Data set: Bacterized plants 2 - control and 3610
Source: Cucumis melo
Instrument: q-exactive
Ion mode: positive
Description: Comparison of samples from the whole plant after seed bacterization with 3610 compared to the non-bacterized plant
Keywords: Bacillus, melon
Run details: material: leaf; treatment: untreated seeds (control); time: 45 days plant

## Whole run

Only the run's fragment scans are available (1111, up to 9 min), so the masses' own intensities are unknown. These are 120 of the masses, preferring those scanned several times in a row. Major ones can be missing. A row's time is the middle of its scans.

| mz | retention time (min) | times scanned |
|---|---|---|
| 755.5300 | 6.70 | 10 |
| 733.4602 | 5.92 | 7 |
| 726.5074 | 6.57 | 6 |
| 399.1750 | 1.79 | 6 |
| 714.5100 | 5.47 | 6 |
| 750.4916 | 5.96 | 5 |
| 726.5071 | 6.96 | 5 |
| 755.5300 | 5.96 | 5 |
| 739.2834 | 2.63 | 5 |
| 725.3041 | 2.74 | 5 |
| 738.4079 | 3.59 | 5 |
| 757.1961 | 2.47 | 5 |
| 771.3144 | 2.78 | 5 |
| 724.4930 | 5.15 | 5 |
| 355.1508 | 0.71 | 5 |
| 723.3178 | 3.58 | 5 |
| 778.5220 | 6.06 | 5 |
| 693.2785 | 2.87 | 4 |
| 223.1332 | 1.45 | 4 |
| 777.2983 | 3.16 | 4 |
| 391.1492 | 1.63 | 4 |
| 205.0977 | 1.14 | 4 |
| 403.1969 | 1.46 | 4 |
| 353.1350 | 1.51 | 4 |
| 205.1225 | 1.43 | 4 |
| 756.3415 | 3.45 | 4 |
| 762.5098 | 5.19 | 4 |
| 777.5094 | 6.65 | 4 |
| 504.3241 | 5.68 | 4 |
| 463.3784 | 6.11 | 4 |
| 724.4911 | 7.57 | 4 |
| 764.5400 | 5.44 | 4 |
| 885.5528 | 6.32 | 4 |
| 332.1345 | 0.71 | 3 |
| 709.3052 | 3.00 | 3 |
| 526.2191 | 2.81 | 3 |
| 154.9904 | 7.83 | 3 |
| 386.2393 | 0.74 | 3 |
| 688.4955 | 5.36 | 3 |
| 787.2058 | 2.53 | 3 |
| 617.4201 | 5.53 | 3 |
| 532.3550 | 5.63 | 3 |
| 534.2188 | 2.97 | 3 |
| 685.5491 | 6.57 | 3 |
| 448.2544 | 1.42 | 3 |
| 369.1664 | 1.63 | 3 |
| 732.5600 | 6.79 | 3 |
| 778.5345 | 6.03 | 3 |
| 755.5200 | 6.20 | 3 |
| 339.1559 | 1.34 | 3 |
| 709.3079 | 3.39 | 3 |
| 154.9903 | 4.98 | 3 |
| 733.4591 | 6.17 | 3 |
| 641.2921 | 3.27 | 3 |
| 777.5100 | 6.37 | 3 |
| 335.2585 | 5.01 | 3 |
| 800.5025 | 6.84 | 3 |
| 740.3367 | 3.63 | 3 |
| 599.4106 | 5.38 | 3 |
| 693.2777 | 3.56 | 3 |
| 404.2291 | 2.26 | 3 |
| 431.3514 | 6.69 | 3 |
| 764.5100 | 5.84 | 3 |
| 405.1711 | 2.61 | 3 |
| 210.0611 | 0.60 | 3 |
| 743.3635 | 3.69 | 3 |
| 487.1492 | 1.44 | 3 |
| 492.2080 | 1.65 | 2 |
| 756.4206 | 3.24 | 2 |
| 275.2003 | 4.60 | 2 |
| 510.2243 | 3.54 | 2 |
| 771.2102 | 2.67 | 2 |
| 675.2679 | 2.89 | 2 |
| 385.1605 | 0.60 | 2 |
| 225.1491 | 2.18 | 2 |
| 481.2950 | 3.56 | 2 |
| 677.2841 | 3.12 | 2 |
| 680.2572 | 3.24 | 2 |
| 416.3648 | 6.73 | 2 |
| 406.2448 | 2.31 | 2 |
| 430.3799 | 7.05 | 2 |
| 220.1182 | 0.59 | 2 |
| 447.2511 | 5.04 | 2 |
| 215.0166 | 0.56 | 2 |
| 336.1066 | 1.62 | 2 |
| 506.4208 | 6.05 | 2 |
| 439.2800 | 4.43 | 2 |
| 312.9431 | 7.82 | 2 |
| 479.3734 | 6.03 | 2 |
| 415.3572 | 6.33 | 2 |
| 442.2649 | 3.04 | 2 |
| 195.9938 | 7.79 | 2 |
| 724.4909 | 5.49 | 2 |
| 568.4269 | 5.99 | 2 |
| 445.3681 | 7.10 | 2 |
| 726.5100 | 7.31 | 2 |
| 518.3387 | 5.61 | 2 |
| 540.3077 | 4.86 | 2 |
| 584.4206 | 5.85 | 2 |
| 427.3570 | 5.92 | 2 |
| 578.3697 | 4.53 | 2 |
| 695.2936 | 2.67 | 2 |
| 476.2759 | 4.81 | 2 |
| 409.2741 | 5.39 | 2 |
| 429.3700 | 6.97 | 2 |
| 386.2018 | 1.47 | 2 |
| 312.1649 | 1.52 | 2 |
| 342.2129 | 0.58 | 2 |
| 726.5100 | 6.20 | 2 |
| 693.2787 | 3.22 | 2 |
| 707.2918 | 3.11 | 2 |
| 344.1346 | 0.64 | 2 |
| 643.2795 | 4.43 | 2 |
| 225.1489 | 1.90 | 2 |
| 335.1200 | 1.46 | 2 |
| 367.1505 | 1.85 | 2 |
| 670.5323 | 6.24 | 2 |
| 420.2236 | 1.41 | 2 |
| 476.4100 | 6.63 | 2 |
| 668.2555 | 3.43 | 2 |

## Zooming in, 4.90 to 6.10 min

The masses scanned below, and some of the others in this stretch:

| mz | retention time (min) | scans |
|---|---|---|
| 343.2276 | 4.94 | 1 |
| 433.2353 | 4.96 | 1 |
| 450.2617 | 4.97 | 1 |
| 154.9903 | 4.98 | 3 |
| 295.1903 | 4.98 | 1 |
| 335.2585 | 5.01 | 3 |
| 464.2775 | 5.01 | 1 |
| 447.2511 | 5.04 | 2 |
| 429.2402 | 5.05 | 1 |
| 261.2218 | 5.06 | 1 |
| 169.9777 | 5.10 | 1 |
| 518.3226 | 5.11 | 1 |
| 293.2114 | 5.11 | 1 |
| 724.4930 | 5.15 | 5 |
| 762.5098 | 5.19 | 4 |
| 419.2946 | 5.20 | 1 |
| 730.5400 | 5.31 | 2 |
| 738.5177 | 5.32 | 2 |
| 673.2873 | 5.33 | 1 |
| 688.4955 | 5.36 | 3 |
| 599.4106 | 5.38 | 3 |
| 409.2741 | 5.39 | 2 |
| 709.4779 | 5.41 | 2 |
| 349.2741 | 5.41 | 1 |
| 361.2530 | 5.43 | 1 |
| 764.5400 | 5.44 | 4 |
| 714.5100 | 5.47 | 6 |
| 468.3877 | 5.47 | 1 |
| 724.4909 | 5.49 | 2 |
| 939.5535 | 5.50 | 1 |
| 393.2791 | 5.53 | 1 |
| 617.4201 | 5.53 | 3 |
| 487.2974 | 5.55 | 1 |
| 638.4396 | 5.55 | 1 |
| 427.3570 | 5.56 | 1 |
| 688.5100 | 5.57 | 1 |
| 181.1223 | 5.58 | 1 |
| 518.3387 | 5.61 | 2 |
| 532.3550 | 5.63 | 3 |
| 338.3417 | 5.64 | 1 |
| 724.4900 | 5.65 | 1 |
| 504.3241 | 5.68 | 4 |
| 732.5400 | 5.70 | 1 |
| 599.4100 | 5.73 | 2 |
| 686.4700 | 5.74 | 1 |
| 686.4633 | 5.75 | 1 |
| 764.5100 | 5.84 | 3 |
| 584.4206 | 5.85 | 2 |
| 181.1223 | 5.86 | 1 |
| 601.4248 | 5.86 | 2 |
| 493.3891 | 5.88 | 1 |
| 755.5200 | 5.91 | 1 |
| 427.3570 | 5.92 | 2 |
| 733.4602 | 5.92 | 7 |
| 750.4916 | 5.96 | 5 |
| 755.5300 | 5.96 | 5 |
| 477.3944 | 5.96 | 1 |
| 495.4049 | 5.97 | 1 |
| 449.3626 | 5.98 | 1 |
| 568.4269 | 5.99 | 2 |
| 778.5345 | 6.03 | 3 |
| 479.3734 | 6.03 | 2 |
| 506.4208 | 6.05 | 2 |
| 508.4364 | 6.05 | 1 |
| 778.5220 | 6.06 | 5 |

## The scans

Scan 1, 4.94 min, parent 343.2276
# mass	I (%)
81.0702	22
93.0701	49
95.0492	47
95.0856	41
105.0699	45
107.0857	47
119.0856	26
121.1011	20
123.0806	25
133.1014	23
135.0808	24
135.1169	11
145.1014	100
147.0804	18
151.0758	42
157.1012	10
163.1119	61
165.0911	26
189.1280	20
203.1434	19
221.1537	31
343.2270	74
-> The ion is C22H31O3+. (p = 1.00).
Peaks:
- m/z 81.0702 C6H9+
- m/z 93.0701 C7H9+
- m/z 95.0492 C6H7O+
- m/z 95.0856 C7H11+
- m/z 105.0699 C8H9+
- m/z 107.0857 C8H11+
- m/z 119.0856 C9H11+
- m/z 121.1011 C9H13+
- m/z 123.0806 C8H11O+
- m/z 133.1014 C10H13+
- m/z 135.0808 C9H11O+
- m/z 135.1169 C10H15+
- m/z 145.1014 C11H13+ (loss of C11H18O3)
- m/z 147.0804 C10H11O+ (loss of C12H20O2)
- m/z 151.0758 C9H11O2+ (loss of C13H20O)
- m/z 157.1012 C12H13+ (loss of C10H18O3)
- m/z 163.1119 C11H15O+ (loss of C11H16O2)
- m/z 165.0911 C10H13O2+ (loss of C12H18O)
- m/z 189.1280 C13H17O+ (loss of C9H14O2)
- m/z 203.1434 C14H19O+ (loss of C8H12O2)
- m/z 221.1537 C14H21O2+ (loss of C8H10O)
- m/z 343.2270 C22H31O3+ (precursor)

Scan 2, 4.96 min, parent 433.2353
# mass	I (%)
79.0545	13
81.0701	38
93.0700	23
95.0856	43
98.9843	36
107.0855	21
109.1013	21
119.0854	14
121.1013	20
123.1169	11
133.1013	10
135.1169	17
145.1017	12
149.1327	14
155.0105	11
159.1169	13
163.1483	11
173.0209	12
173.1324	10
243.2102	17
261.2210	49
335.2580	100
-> Likely formula C21H37O7P ([M+H]+, ion C21H38O7P+). (p = 0.91). Likely class: Glycerophospholipids.
Peaks:
- m/z 79.0545 C6H7+
- m/z 81.0701 C6H9+
- m/z 93.0700 C7H9+
- m/z 95.0856 C7H11+
- m/z 98.9843 H4O4P+
- m/z 107.0855 C8H11+
- m/z 109.1013 C8H13+
- m/z 119.0854 C9H11+
- m/z 121.1013 C9H13+
- m/z 123.1169 C9H15+
- m/z 133.1013 C10H13+
- m/z 135.1169 C10H15+
- m/z 145.1017 C11H13+
- m/z 149.1327 C11H17+
- m/z 155.0105 C3H8O5P+
- m/z 159.1169 C12H15+
- m/z 163.1483 C12H19+
- m/z 173.0209 C3H10O6P+
- m/z 173.1324 C13H17+
- m/z 243.2102 C18H27+
- m/z 261.2210 C18H29O+ (loss of C3H9O6P)
- m/z 335.2580 C21H35O3+ (loss of H3PO4)

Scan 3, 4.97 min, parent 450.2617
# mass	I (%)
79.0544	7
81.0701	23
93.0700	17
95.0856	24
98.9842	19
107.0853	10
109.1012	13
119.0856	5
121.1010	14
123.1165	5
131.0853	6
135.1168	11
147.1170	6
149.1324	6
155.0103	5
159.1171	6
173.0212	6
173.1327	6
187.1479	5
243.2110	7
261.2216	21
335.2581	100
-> Comes out with scan 2, and the two masses fit one molecule, C21H37O7P, as [M+H]+ there and [M+NH4]+ here. The ion is then C21H41NO7P+.
Peaks:
- m/z 79.0544 C6H7+
- m/z 81.0701 C6H9+
- m/z 93.0700 C7H9+
- m/z 95.0856 C7H11+
- m/z 98.9842 H4O4P+
- m/z 107.0853 C8H11+
- m/z 109.1012 C8H13+
- m/z 119.0856 C9H11+
- m/z 121.1010 C9H13+
- m/z 123.1165 C9H15+
- m/z 131.0853 C10H11+
- m/z 135.1168 C10H15+
- m/z 147.1170 C11H15+
- m/z 149.1324 C11H17+
- m/z 155.0103 C3H8O5P+
- m/z 159.1171 C12H15+
- m/z 173.0212 C3H10O6P+
- m/z 173.1327 C13H17+
- m/z 187.1479 C14H19+
- m/z 243.2110 C18H27+
- m/z 261.2216 C18H29O+

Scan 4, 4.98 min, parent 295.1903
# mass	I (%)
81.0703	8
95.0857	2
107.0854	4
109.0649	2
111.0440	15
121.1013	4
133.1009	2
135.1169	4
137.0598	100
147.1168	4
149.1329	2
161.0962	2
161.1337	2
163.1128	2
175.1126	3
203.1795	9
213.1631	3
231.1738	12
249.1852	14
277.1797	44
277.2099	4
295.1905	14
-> The ion is C17H27O4+. (p = 0.99).
Peaks:
- m/z 81.0703 C6H9+
- m/z 111.0440 C6H7O2+ (loss of C11H20O2)
- m/z 121.1013 C9H13+ (loss of C8H14O4)
- m/z 137.0598 C8H9O2+ (loss of C9H18O2)
- m/z 203.1795 C15H23+ (loss of C2H4O4)
- m/z 231.1738 C16H23O+ (loss of CH2O2 + H2O)
- m/z 249.1852 C16H25O2+ (loss of CH2O2)
- m/z 277.1797 C17H25O3+ (loss of H2O)
- m/z 295.1905 C17H27O4+ (precursor)

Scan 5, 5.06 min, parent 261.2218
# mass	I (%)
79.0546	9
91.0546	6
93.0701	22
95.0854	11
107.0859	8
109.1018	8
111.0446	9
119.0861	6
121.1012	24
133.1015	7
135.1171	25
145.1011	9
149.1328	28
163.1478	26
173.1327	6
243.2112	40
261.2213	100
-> The ion is C18H29O+. (p = 1.00).
Peaks:
- m/z 79.0546 C6H7+ (loss of C12H22O)
- m/z 91.0546 C7H7+ (loss of C11H22O)
- m/z 93.0701 C7H9+ (loss of C11H20O)
- m/z 95.0854 C7H11+ (loss of C11H18O)
- m/z 107.0859 C8H11+ (loss of C10H18O)
- m/z 109.1018 C8H13+ (loss of C10H16O)
- m/z 119.0861 C9H11+ (loss of C9H18O)
- m/z 121.1012 C9H13+ (loss of C9H16O)
- m/z 133.1015 C10H13+ (loss of C8H16O)
- m/z 135.1171 C10H15+ (loss of C8H14O)
- m/z 145.1011 C11H13+ (loss of C7H16O)
- m/z 149.1328 C11H17+ (loss of C7H12O)
- m/z 163.1478 C12H19+ (loss of C6H10O)
- m/z 173.1327 C13H17+ (loss of C5H12O)
- m/z 243.2112 C18H27+ (loss of H2O)
- m/z 261.2213 C18H29O+ (precursor)

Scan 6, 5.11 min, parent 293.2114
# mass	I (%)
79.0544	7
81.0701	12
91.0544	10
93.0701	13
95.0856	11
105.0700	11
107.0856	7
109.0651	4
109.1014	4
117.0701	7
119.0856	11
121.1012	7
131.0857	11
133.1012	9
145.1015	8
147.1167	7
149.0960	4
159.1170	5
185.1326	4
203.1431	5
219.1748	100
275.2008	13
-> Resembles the [M+H-H2O]+ spectrum of Walleminone (C=C1CC(O)C(O)C(C)C(=O)CC2C1CC2(C)C, m/z 235.1693); the precursor differs by +C3H6O. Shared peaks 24, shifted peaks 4. Ion formula C18H29O3+. Treat the relationship as a lead only.
Peaks:
- m/z 79.0544 C6H7+
- m/z 81.0701 C6H9+
- m/z 91.0544 C7H7+
- m/z 93.0701 C7H9+
- m/z 95.0856 C7H11+ (loss of C11H18O3)
- m/z 105.0700 C8H9+ (loss of C10H20O3)
- m/z 107.0856 C8H11+ (loss of C10H18O3)
- m/z 109.0651 C7H9O+ (loss of C11H20O2)
- m/z 109.1014 C8H13+ (loss of C10H16O3)
- m/z 117.0701 C9H9+ (loss of C9H20O3)
- m/z 119.0856 C9H11+ (loss of C9H18O3)
- m/z 121.1012 C9H13+ (loss of C9H16O3)
- m/z 131.0857 C10H11+ (loss of C8H18O3)
- m/z 133.1012 C10H13+ (loss of C8H16O3)
- m/z 145.1015 C11H13+ (loss of C7H16O3)
- m/z 147.1167 C11H15+ (loss of C7H14O3)
- m/z 149.0960 C10H13O+ (loss of C8H16O2)
- m/z 159.1170 C12H15+ (loss of C6H14O3)
- m/z 203.1431 C14H19O+ (loss of C4H10O2)
- m/z 219.1748 C15H23O+ (loss of C3H6O2)
- m/z 275.2008 C18H27O2+ (loss of H2O)

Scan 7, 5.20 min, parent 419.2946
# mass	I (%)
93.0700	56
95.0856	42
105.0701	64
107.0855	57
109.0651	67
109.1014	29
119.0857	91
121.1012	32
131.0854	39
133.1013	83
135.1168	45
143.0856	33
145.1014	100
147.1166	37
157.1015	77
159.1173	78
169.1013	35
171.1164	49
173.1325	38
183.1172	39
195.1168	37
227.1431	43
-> Ion formula probably C29H39O2+. (p = 0.64).
Peaks:
- m/z 93.0700 C7H9+
- m/z 95.0856 C7H11+
- m/z 105.0701 C8H9+
- m/z 107.0855 C8H11+
- m/z 109.0651 C7H9O+
- m/z 109.1014 C8H13+
- m/z 119.0857 C9H11+
- m/z 121.1012 C9H13+
- m/z 131.0854 C10H11+
- m/z 133.1013 C10H13+
- m/z 135.1168 C10H15+
- m/z 143.0856 C11H11+
- m/z 145.1014 C11H13+
- m/z 147.1166 C11H15+
- m/z 157.1015 C12H13+
- m/z 159.1173 C12H15+
- m/z 169.1013 C13H13+
- m/z 171.1164 C13H15+
- m/z 173.1325 C13H17+
- m/z 183.1172 C14H15+
- m/z 195.1168 C15H15+
- m/z 227.1431 C16H19O+ (loss of C13H20O)

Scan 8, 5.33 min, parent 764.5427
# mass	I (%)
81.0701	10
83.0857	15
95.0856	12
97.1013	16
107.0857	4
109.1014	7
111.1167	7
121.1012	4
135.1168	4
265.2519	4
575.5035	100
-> Level 3: PG 34:2 | C40H75O10P | [M+NH4]+.
Peaks:
- m/z 81.0701 C6H9+
- m/z 83.0857 C6H11+
- m/z 95.0856 C7H11+
- m/z 97.1013 C7H13+
- m/z 107.0857 C8H11+
- m/z 109.1014 C8H13+
- m/z 111.1167 C8H15+
- m/z 121.1012 C9H13+
- m/z 135.1168 C10H15+
- m/z 265.2519 C18H33O+
- m/z 575.5035 C37H67O4+

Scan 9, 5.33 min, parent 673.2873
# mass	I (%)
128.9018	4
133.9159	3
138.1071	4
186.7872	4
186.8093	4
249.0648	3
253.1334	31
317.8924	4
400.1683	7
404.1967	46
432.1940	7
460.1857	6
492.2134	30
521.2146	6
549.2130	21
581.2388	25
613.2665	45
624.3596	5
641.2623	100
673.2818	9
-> Likely formula C36H40N4O9 ([M+H]+, ion C36H41N4O9+). (p = 0.97).
Peaks:
- m/z 253.1334 C16H17N2O+
- m/z 404.1967 C24H26N3O3+
- m/z 460.1857 C26H26N3O5+
- m/z 492.2134 C27H30N3O6+ (loss of C9H11NO3)
- m/z 549.2130 C31H33O9+ (loss of C5H8N4)
- m/z 581.2388 C33H33N4O6+ (loss of C3H8O3)
- m/z 613.2665 C34H37N4O7+ (loss of C2H4O2)
- m/z 641.2623 C35H37N4O8+ (loss of CH4O)
- m/z 673.2818 C36H41N4O9+ (precursor)

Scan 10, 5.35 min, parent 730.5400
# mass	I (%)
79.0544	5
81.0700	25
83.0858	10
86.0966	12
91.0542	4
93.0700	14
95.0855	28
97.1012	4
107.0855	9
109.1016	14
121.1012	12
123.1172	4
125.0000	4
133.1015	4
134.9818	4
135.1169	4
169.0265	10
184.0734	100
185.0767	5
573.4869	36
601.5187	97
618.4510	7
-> The ion is C40H77NO8P+. (p = 0.95).
Peaks:
- m/z 79.0544 C6H7+
- m/z 81.0700 C6H9+
- m/z 83.0858 C6H11+
- m/z 86.0966 C5H12N+
- m/z 93.0700 C7H9+
- m/z 95.0855 C7H11+
- m/z 107.0855 C8H11+
- m/z 109.1016 C8H13+
- m/z 121.1012 C9H13+
- m/z 123.1172 C9H15+
- m/z 135.1169 C10H15+
- m/z 169.0265 C4H10O5P+
- m/z 184.0734 C5H15NO4P+
- m/z 573.4869 C37H65O4+
- m/z 601.5187 C39H69O4+
- m/z 618.4510 C33H65NO7P+ (loss of C7H12O)

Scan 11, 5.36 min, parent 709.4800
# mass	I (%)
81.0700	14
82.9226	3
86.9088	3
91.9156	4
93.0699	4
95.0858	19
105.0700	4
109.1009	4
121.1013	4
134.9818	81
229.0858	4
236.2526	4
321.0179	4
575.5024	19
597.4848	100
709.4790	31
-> Likely formula C38H71O8P ([M+Na]+, ion C38H71NaO8P+). (p = 0.98).
Peaks:
- m/z 81.0700 C6H9+
- m/z 93.0699 C7H9+
- m/z 95.0858 C7H11+
- m/z 105.0700 C8H9+
- m/z 134.9818 CH5NaO4P+
- m/z 709.4790 C38H71NaO8P+ (precursor)

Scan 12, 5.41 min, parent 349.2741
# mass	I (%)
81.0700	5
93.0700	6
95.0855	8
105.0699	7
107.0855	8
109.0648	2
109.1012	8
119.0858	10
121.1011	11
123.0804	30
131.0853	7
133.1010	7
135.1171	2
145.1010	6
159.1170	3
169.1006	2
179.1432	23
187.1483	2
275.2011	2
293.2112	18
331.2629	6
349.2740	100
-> Likely formula C22H36O3 ([M+H]+, ion C22H37O3+). (p = 0.84).
Peaks:
- m/z 81.0700 C6H9+
- m/z 93.0700 C7H9+
- m/z 95.0855 C7H11+
- m/z 105.0699 C8H9+
- m/z 107.0855 C8H11+
- m/z 109.0648 C7H9O+
- m/z 109.1012 C8H13+
- m/z 119.0858 C9H11+
- m/z 121.1011 C9H13+
- m/z 123.0804 C8H11O+
- m/z 131.0853 C10H11+
- m/z 133.1010 C10H13+
- m/z 135.1171 C10H15+
- m/z 145.1010 C11H13+
- m/z 159.1170 C12H15+ (loss of C10H22O3)
- m/z 169.1006 C13H13+
- m/z 179.1432 C12H19O+ (loss of C10H18O2)
- m/z 187.1483 C14H19+ (loss of C8H18O3)
- m/z 275.2011 C18H27O2+ (loss of C4H10O)
- m/z 293.2112 C18H29O3+ (loss of C4H8)
- m/z 331.2629 C22H35O2+ (loss of H2O)
- m/z 349.2740 C22H37O3+ (precursor)

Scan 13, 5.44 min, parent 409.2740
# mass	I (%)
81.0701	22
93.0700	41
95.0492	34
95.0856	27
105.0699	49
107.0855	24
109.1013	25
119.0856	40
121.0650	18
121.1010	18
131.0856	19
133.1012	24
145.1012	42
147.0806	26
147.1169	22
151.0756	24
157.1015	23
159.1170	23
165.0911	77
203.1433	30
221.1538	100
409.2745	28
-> The ion is C27H37O3+. (p = 0.99).
Peaks:
- m/z 81.0701 C6H9+
- m/z 93.0700 C7H9+
- m/z 95.0492 C6H7O+
- m/z 95.0856 C7H11+
- m/z 105.0699 C8H9+
- m/z 107.0855 C8H11+
- m/z 109.1013 C8H13+
- m/z 119.0856 C9H11+
- m/z 121.0650 C8H9O+
- m/z 121.1010 C9H13+
- m/z 131.0856 C10H11+
- m/z 133.1012 C10H13+
- m/z 145.1012 C11H13+
- m/z 147.0806 C10H11O+
- m/z 147.1169 C11H15+
- m/z 151.0756 C9H11O2+
- m/z 157.1015 C12H13+
- m/z 159.1170 C12H15+
- m/z 165.0911 C10H13O2+
- m/z 203.1433 C14H19O+
- m/z 221.1538 C14H21O2+ (loss of C13H16O)
- m/z 409.2745 C27H37O3+ (precursor)

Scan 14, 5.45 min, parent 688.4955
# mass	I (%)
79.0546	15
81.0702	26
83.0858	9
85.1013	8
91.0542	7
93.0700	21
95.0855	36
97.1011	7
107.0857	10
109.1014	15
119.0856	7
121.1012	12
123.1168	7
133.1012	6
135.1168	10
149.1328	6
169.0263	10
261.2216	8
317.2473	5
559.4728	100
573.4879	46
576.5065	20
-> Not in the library, but it fragments like PE 33:3 offset by -12.0000 = -C. 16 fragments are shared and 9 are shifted. So [M+H]+ of C37H70NO8P. The link is tentative.
Peaks:
- m/z 79.0546 C6H7+
- m/z 81.0702 C6H9+
- m/z 83.0858 C6H11+
- m/z 85.1013 C6H13+
- m/z 91.0542 C7H7+
- m/z 93.0700 C7H9+
- m/z 95.0855 C7H11+
- m/z 97.1011 C7H13+
- m/z 107.0857 C8H11+
- m/z 109.1014 C8H13+
- m/z 119.0856 C9H11+
- m/z 121.1012 C9H13+
- m/z 123.1168 C9H15+
- m/z 133.1012 C10H13+
- m/z 135.1168 C10H15+
- m/z 149.1328 C11H17+
- m/z 261.2216 C18H29O+
- m/z 317.2473 C21H33O2+
- m/z 559.4728 C36H63O4+

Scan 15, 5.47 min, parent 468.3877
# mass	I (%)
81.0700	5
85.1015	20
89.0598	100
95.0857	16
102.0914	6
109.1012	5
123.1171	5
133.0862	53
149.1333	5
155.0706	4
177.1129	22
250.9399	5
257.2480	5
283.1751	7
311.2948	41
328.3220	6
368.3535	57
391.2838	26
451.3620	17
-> The ion is C24H54NO7+. (p = 0.98).
Peaks:
- m/z 81.0700 C6H9+
- m/z 85.1015 C6H13+
- m/z 95.0857 C7H11+
- m/z 109.1012 C8H13+
- m/z 123.1171 C9H15+
- m/z 149.1333 C11H17+
- m/z 155.0706 C8H11O3+
- m/z 257.2480 C16H33O2+
- m/z 283.1751 C12H27O7+ (loss of C12H27N)
- m/z 368.3535 C23H46NO2+
- m/z 451.3620 C24H51O7+ (loss of NH3)

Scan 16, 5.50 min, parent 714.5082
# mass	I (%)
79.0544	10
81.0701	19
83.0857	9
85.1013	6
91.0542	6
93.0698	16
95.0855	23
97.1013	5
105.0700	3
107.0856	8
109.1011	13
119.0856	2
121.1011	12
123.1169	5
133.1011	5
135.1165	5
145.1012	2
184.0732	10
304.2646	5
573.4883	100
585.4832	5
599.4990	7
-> The ion is C39H73NO8P+. (p = 1.00).
Peaks:
- m/z 79.0544 C6H7+
- m/z 81.0701 C6H9+
- m/z 83.0857 C6H11+
- m/z 85.1013 C6H13+
- m/z 91.0542 C7H7+
- m/z 93.0698 C7H9+
- m/z 95.0855 C7H11+
- m/z 97.1013 C7H13+
- m/z 107.0856 C8H11+
- m/z 109.1011 C8H13+
- m/z 121.1011 C9H13+
- m/z 123.1169 C9H15+
- m/z 133.1011 C10H13+
- m/z 135.1165 C10H15+
- m/z 184.0732 C5H15NO4P+
- m/z 304.2646 C20H34NO+
- m/z 573.4883 C37H65O4+ (loss of C2H8NO4P)

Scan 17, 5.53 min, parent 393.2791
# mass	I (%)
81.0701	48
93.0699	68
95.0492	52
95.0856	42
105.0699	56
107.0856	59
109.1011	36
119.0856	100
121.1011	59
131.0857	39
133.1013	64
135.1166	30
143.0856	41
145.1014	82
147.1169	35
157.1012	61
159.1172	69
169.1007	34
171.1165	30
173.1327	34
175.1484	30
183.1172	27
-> Likely formula C27H36O2 ([M+H]+, ion C27H37O2+). (p = 0.75). Likely class: Prenol lipids.
Peaks:
- m/z 81.0701 C6H9+
- m/z 93.0699 C7H9+
- m/z 95.0492 C6H7O+
- m/z 95.0856 C7H11+
- m/z 105.0699 C8H9+
- m/z 107.0856 C8H11+
- m/z 109.1011 C8H13+
- m/z 119.0856 C9H11+
- m/z 121.1011 C9H13+
- m/z 131.0857 C10H11+
- m/z 133.1013 C10H13+
- m/z 135.1166 C10H15+
- m/z 143.0856 C11H11+
- m/z 145.1014 C11H13+
- m/z 147.1169 C11H15+
- m/z 157.1012 C12H13+
- m/z 159.1172 C12H15+
- m/z 169.1007 C13H13+
- m/z 171.1165 C13H15+
- m/z 173.1327 C13H17+
- m/z 175.1484 C13H19+
- m/z 183.1172 C14H15+
Candidates for C27H36O2 [M+H]+, with the chance of each:
- 3-hydroxy-10'-apo-alpha-carotenal, CC(C=CC=O)=CC=CC=C(C)C=CC=C(C)C=CC1C(C)=CC(O)CC1(C)C 0.37
- other 0.63

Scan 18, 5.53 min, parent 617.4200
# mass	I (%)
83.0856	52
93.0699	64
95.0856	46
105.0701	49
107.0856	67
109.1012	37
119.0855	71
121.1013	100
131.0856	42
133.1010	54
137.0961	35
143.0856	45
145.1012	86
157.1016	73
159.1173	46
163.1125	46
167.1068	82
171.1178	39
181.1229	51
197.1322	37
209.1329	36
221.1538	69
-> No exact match. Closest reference: Antheraxanthin, CC(C=CC=C(C)C=CC1=C(C)CC(O)CC1(C)C)=CC=CC=C(C)C=CC=C(C)C=CC12OC1(C)CC(O)CC2(C)C ([M+H]+ 585.4302), shifted by +31.9898 (+O2). (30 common, 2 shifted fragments) So [M+H]+ of C40H56O5. Treat the relationship as a lead only.
Peaks:
- m/z 93.0699 C7H9+
- m/z 95.0856 C7H11+
- m/z 105.0701 C8H9+
- m/z 107.0856 C8H11+
- m/z 109.1012 C8H13+
- m/z 119.0855 C9H11+
- m/z 121.1013 C9H13+
- m/z 131.0856 C10H11+
- m/z 133.1010 C10H13+
- m/z 143.0856 C11H11+
- m/z 145.1012 C11H13+
- m/z 157.1016 C12H13+
- m/z 159.1173 C12H15+
- m/z 163.1125 C11H15O+
- m/z 167.1068 C10H15O2+
- m/z 171.1178 C13H15+
- m/z 197.1322 C15H17+
- m/z 209.1329 C16H17+
- m/z 221.1538 C14H21O2+

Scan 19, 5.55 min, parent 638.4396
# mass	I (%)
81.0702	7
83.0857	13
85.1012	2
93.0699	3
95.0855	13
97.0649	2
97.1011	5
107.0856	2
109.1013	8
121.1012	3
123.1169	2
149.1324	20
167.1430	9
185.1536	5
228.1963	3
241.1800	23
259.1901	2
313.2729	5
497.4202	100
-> The ion is C32H65NO9P+. (p = 1.00). Likely class: Glycerophospholipids.
Peaks:
- m/z 81.0702 C6H9+
- m/z 83.0857 C6H11+
- m/z 95.0855 C7H11+
- m/z 97.1011 C7H13+
- m/z 109.1013 C8H13+
- m/z 149.1324 C11H17+
- m/z 167.1430 C11H19O+
- m/z 185.1536 C11H21O2+
- m/z 241.1800 C14H25O3+
- m/z 313.2729 C19H37O3+
- m/z 497.4202 C30H57O5+ (loss of C2H8NO4P)

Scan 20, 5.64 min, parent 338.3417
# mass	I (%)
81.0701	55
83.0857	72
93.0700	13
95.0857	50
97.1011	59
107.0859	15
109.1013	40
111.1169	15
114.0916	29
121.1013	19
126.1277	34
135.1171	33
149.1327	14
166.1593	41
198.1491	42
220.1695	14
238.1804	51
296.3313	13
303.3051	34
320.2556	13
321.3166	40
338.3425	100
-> Likely formula C22H43NO ([M+H]+, ion C22H44NO+). (p = 0.85).
Peaks:
- m/z 81.0701 C6H9+
- m/z 83.0857 C6H11+
- m/z 93.0700 C7H9+
- m/z 95.0857 C7H11+
- m/z 97.1011 C7H13+
- m/z 107.0859 C8H11+
- m/z 109.1013 C8H13+
- m/z 111.1169 C8H15+
- m/z 114.0916 C6H12NO+
- m/z 121.1013 C9H13+
- m/z 126.1277 C8H16N+
- m/z 135.1171 C10H15+
- m/z 149.1327 C11H17+
- m/z 166.1593 C11H20N+ (loss of C11H24O)
- m/z 296.3313 C20H42N+ (loss of C2H2O)
- m/z 303.3051 C22H39+ (loss of H2O + NH3)
- m/z 321.3166 C22H41O+ (loss of NH3)
- m/z 338.3425 C22H44NO+ (precursor)

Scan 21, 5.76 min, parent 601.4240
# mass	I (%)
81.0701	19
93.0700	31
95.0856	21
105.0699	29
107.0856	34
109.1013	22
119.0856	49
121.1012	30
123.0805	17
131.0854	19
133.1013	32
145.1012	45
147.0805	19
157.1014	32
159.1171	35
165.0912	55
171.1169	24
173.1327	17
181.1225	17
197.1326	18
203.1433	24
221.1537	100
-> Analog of Antheraxanthin (CC(C=CC=C(C)C=CC1=C(C)CC(O)CC1(C)C)=CC=CC=C(C)C=CC=C(C)C=CC12OC1(C)CC(O)CC2(C)C); mass difference +15.9949, +O. 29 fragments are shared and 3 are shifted. Likely C40H56O4, observed as [M+H]+. The link is tentative.
Peaks:
- m/z 93.0700 C7H9+
- m/z 95.0856 C7H11+
- m/z 105.0699 C8H9+
- m/z 107.0856 C8H11+
- m/z 109.1013 C8H13+
- m/z 119.0856 C9H11+
- m/z 121.1012 C9H13+
- m/z 123.0805 C8H11O+
- m/z 131.0854 C10H11+
- m/z 133.1013 C10H13+
- m/z 145.1012 C11H13+
- m/z 147.0805 C10H11O+
- m/z 157.1014 C12H13+
- m/z 159.1171 C12H15+
- m/z 165.0912 C10H13O2+
- m/z 171.1169 C13H15+
- m/z 173.1327 C13H17+
- m/z 197.1326 C15H17+
- m/z 203.1433 C14H19O+
- m/z 221.1537 C14H21O2+

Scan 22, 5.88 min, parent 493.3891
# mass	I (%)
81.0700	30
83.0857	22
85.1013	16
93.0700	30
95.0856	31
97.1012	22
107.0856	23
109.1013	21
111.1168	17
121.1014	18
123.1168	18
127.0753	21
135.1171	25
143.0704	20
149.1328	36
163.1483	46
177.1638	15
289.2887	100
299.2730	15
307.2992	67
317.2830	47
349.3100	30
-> Ion formula probably C30H53O5+. (p = 0.85).
Peaks:
- m/z 81.0700 C6H9+
- m/z 83.0857 C6H11+
- m/z 85.1013 C6H13+
- m/z 93.0700 C7H9+
- m/z 95.0856 C7H11+
- m/z 97.1012 C7H13+
- m/z 107.0856 C8H11+
- m/z 109.1013 C8H13+
- m/z 111.1168 C8H15+
- m/z 121.1014 C9H13+
- m/z 123.1168 C9H15+
- m/z 127.0753 C7H11O2+
- m/z 135.1171 C10H15+
- m/z 143.0704 C7H11O3+
- m/z 149.1328 C11H17+
- m/z 163.1483 C12H19+
- m/z 177.1638 C13H21+
- m/z 289.2887 C21H37+
- m/z 299.2730 C22H35+ (loss of C8H18O5)
- m/z 307.2992 C21H39O+ (loss of C9H14O4)
- m/z 317.2830 C22H37O+ (loss of C8H16O4)
- m/z 349.3100 C23H41O2+ (loss of C7H12O3)

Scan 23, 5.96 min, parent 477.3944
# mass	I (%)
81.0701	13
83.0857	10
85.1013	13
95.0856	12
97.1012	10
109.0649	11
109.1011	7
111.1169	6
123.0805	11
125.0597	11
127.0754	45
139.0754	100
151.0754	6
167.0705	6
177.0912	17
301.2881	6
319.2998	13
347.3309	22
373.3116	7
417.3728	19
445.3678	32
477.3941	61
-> The ion is C30H53O4+. (p = 0.99).
Peaks:
- m/z 81.0701 C6H9+
- m/z 83.0857 C6H11+
- m/z 85.1013 C6H13+
- m/z 95.0856 C7H11+
- m/z 97.1012 C7H13+
- m/z 109.0649 C7H9O+
- m/z 109.1011 C8H13+
- m/z 111.1169 C8H15+
- m/z 123.0805 C8H11O+
- m/z 125.0597 C7H9O2+
- m/z 127.0754 C7H11O2+
- m/z 139.0754 C8H11O2+
- m/z 151.0754 C9H11O2+
- m/z 167.0705 C9H11O3+
- m/z 177.0912 C11H13O2+
- m/z 301.2881 C22H37+ (loss of C8H16O4)
- m/z 319.2998 C22H39O+ (loss of C8H14O3)
- m/z 347.3309 C24H43O+ (loss of C6H10O3)
- m/z 373.3116 C25H41O2+ (loss of C5H12O2)
- m/z 417.3728 C28H49O2+ (loss of C2H4O2)
- m/z 445.3678 C29H49O3+ (loss of CH4O)
- m/z 477.3941 C30H53O4+ (precursor)

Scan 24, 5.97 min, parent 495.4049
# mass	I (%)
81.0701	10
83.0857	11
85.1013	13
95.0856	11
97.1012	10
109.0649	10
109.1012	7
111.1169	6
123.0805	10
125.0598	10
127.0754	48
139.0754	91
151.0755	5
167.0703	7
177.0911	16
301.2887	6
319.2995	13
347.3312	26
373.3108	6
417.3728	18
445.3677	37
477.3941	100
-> The ion is C30H55O5+. (p = 0.99).
Peaks:
- m/z 81.0701 C6H9+
- m/z 83.0857 C6H11+
- m/z 85.1013 C6H13+
- m/z 95.0856 C7H11+
- m/z 97.1012 C7H13+
- m/z 109.0649 C7H9O+
- m/z 109.1012 C8H13+
- m/z 111.1169 C8H15+
- m/z 123.0805 C8H11O+
- m/z 125.0598 C7H9O2+
- m/z 127.0754 C7H11O2+
- m/z 139.0754 C8H11O2+
- m/z 151.0755 C9H11O2+
- m/z 167.0703 C9H11O3+
- m/z 177.0911 C11H13O2+
- m/z 301.2887 C22H37+ (loss of C8H18O5)
- m/z 319.2995 C22H39O+ (loss of C8H16O4)
- m/z 347.3312 C24H43O+ (loss of C6H12O4)
- m/z 417.3728 C28H49O2+ (loss of C2H6O3)
- m/z 445.3677 C29H49O3+
- m/z 477.3941 C30H53O4+ (loss of H2O)

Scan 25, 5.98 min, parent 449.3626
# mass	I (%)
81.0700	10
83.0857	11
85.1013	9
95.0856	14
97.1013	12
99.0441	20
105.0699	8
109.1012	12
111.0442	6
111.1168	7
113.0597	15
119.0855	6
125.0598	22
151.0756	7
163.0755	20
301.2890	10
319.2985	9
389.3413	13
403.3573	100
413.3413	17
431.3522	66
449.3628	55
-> The ion is C28H49O4+. (p = 0.94).
Peaks:
- m/z 81.0700 C6H9+
- m/z 83.0857 C6H11+
- m/z 85.1013 C6H13+
- m/z 95.0856 C7H11+
- m/z 97.1013 C7H13+
- m/z 99.0441 C5H7O2+
- m/z 105.0699 C8H9+
- m/z 109.1012 C8H13+
- m/z 111.0442 C6H7O2+
- m/z 111.1168 C8H15+
- m/z 113.0597 C6H9O2+
- m/z 119.0855 C9H11+
- m/z 125.0598 C7H9O2+
- m/z 151.0756 C9H11O2+
- m/z 163.0755 C10H11O2+
- m/z 301.2890 C22H37+ (loss of C6H12O4)
- m/z 319.2985 C22H39O+ (loss of C6H10O3)
- m/z 389.3413 C26H45O2+ (loss of C2H4O2)
- m/z 403.3573 C27H47O2+ (loss of CH2O2)
- m/z 413.3413 C28H45O2+ (loss of 2 H2O)
- m/z 431.3522 C28H47O3+ (loss of H2O)
- m/z 449.3628 C28H49O4+ (precursor)

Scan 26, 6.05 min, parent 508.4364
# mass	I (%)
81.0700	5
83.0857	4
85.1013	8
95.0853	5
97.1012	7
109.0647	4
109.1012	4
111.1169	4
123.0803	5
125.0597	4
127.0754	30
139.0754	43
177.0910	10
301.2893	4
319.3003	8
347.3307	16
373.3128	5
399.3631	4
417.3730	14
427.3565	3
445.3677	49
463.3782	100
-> Ion formula probably C31H58NO4+. (p = 0.83).
Peaks:
- m/z 81.0700 C6H9+
- m/z 85.1013 C6H13+
- m/z 95.0853 C7H11+
- m/z 97.1012 C7H13+
- m/z 109.0647 C7H9O+
- m/z 109.1012 C8H13+
- m/z 123.0803 C8H11O+
- m/z 125.0597 C7H9O2+
- m/z 127.0754 C7H11O2+
- m/z 139.0754 C8H11O2+
- m/z 177.0910 C11H13O2+
- m/z 319.3003 C22H39O+ (loss of C9H19NO3)
- m/z 347.3307 C24H43O+ (loss of C7H15NO3)
- m/z 417.3730 C28H49O2+ (loss of C3H9NO2)
- m/z 445.3677 C29H49O3+
- m/z 463.3782 C29H51O4+ (loss of C2H7N)

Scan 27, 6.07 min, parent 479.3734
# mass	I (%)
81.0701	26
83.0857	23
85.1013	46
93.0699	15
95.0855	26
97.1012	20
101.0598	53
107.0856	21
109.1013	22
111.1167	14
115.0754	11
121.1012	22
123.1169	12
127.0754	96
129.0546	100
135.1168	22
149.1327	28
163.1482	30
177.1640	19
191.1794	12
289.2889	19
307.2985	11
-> Ion formula probably C29H51O5+. (p = 0.77).
Peaks:
- m/z 81.0701 C6H9+
- m/z 83.0857 C6H11+
- m/z 85.1013 C6H13+
- m/z 93.0699 C7H9+
- m/z 95.0855 C7H11+
- m/z 97.1012 C7H13+
- m/z 101.0598 C5H9O2+
- m/z 107.0856 C8H11+
- m/z 109.1013 C8H13+
- m/z 111.1167 C8H15+
- m/z 115.0754 C6H11O2+
- m/z 121.1012 C9H13+
- m/z 123.1169 C9H15+
- m/z 127.0754 C7H11O2+
- m/z 129.0546 C6H9O3+
- m/z 135.1168 C10H15+
- m/z 149.1327 C11H17+
- m/z 163.1482 C12H19+
- m/z 177.1640 C13H21+
- m/z 191.1794 C14H23+
- m/z 289.2889 C21H37+ (loss of C8H14O5)
- m/z 307.2985 C21H39O+ (loss of C8H12O4)

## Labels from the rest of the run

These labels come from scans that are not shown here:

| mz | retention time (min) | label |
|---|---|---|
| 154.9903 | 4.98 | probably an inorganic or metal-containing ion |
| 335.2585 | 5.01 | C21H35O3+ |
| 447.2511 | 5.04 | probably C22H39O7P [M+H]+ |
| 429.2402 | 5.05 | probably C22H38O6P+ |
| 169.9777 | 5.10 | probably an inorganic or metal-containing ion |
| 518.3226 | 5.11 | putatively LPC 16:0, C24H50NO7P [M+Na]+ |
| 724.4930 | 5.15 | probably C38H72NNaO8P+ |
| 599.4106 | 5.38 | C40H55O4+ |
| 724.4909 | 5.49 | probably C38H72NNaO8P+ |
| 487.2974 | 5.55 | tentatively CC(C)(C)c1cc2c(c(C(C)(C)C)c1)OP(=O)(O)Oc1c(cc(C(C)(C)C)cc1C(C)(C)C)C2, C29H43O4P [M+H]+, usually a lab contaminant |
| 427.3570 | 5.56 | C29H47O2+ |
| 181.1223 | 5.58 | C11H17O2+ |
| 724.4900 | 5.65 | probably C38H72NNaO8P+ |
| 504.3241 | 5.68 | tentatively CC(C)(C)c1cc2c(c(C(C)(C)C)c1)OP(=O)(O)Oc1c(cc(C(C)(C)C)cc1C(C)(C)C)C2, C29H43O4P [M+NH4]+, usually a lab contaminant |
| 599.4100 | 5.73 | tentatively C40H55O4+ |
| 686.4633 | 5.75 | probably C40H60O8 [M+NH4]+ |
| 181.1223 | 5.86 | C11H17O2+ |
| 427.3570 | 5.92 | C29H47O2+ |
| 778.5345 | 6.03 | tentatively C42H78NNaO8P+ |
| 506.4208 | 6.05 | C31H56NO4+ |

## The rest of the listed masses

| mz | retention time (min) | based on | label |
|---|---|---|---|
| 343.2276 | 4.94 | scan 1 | C22H31O3+ |
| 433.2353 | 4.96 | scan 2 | probably C21H37O7P [M+H]+ |
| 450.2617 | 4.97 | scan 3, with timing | probably [M+NH4]+ of the molecule that gives 433.2353 (C21H37O7P) |
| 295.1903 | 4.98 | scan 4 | C17H27O4+ |
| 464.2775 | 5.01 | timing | probably [M+NH4]+ of the molecule that gives 447.2511 (C22H39O7P) |
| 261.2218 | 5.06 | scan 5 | C18H29O+ |
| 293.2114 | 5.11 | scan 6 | C18H29O3+ |
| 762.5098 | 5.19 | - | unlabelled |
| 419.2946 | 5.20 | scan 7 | tentatively C29H39O2+ |
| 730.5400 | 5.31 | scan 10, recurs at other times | C40H77NO8P+ (perhaps background, or a peak's tail) |
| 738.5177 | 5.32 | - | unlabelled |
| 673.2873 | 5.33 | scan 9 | probably C36H40N4O9 [M+H]+ |
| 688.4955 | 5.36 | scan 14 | probably C37H70NO8P [M+H]+ |
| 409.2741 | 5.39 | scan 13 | C27H37O3+ |
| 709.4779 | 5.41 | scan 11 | probably C38H71O8P [M+Na]+ |
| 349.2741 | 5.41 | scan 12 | probably C22H36O3 [M+H]+ |
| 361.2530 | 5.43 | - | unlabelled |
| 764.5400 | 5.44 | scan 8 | PG 34:2 or its isomer BMP, C40H75O10P [M+NH4]+ |
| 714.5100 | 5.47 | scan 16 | C39H73NO8P+ |
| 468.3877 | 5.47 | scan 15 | C24H54NO7+ |
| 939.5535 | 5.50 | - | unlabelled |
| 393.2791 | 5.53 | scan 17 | probably C27H36O2 [M+H]+ |
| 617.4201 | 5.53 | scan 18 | probably C40H56O5 [M+H]+ |
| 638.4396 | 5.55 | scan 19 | C32H65NO9P+ |
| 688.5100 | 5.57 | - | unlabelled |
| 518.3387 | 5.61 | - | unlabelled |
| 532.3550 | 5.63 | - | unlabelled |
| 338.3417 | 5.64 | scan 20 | probably C22H43NO [M+H]+ |
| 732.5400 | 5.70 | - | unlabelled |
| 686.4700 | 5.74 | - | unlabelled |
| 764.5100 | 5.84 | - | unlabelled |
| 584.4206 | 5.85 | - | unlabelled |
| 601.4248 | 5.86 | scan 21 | probably C40H56O4 [M+H]+ |
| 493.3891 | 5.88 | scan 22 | tentatively C30H53O5+ |
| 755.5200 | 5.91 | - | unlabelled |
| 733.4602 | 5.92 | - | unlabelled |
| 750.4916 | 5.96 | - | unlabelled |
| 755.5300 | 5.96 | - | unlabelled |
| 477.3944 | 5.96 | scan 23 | C30H53O4+ |
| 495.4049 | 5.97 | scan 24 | C30H55O5+ |
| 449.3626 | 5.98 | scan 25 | C28H49O4+ |
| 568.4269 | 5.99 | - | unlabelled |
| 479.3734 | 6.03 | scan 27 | tentatively C29H51O5+ |
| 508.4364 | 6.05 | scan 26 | tentatively C31H58NO4+ |
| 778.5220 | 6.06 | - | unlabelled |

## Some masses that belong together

- At 4.96 min, 2 masses probably come from one molecule, C21H37O7P: 433.2353 [M+H]+ and 450.2617 [M+NH4]+.
- At 5.04 min, 2 masses probably come from one molecule, C22H39O7P: 447.2511 [M+H]+ and 464.2775 [M+NH4]+.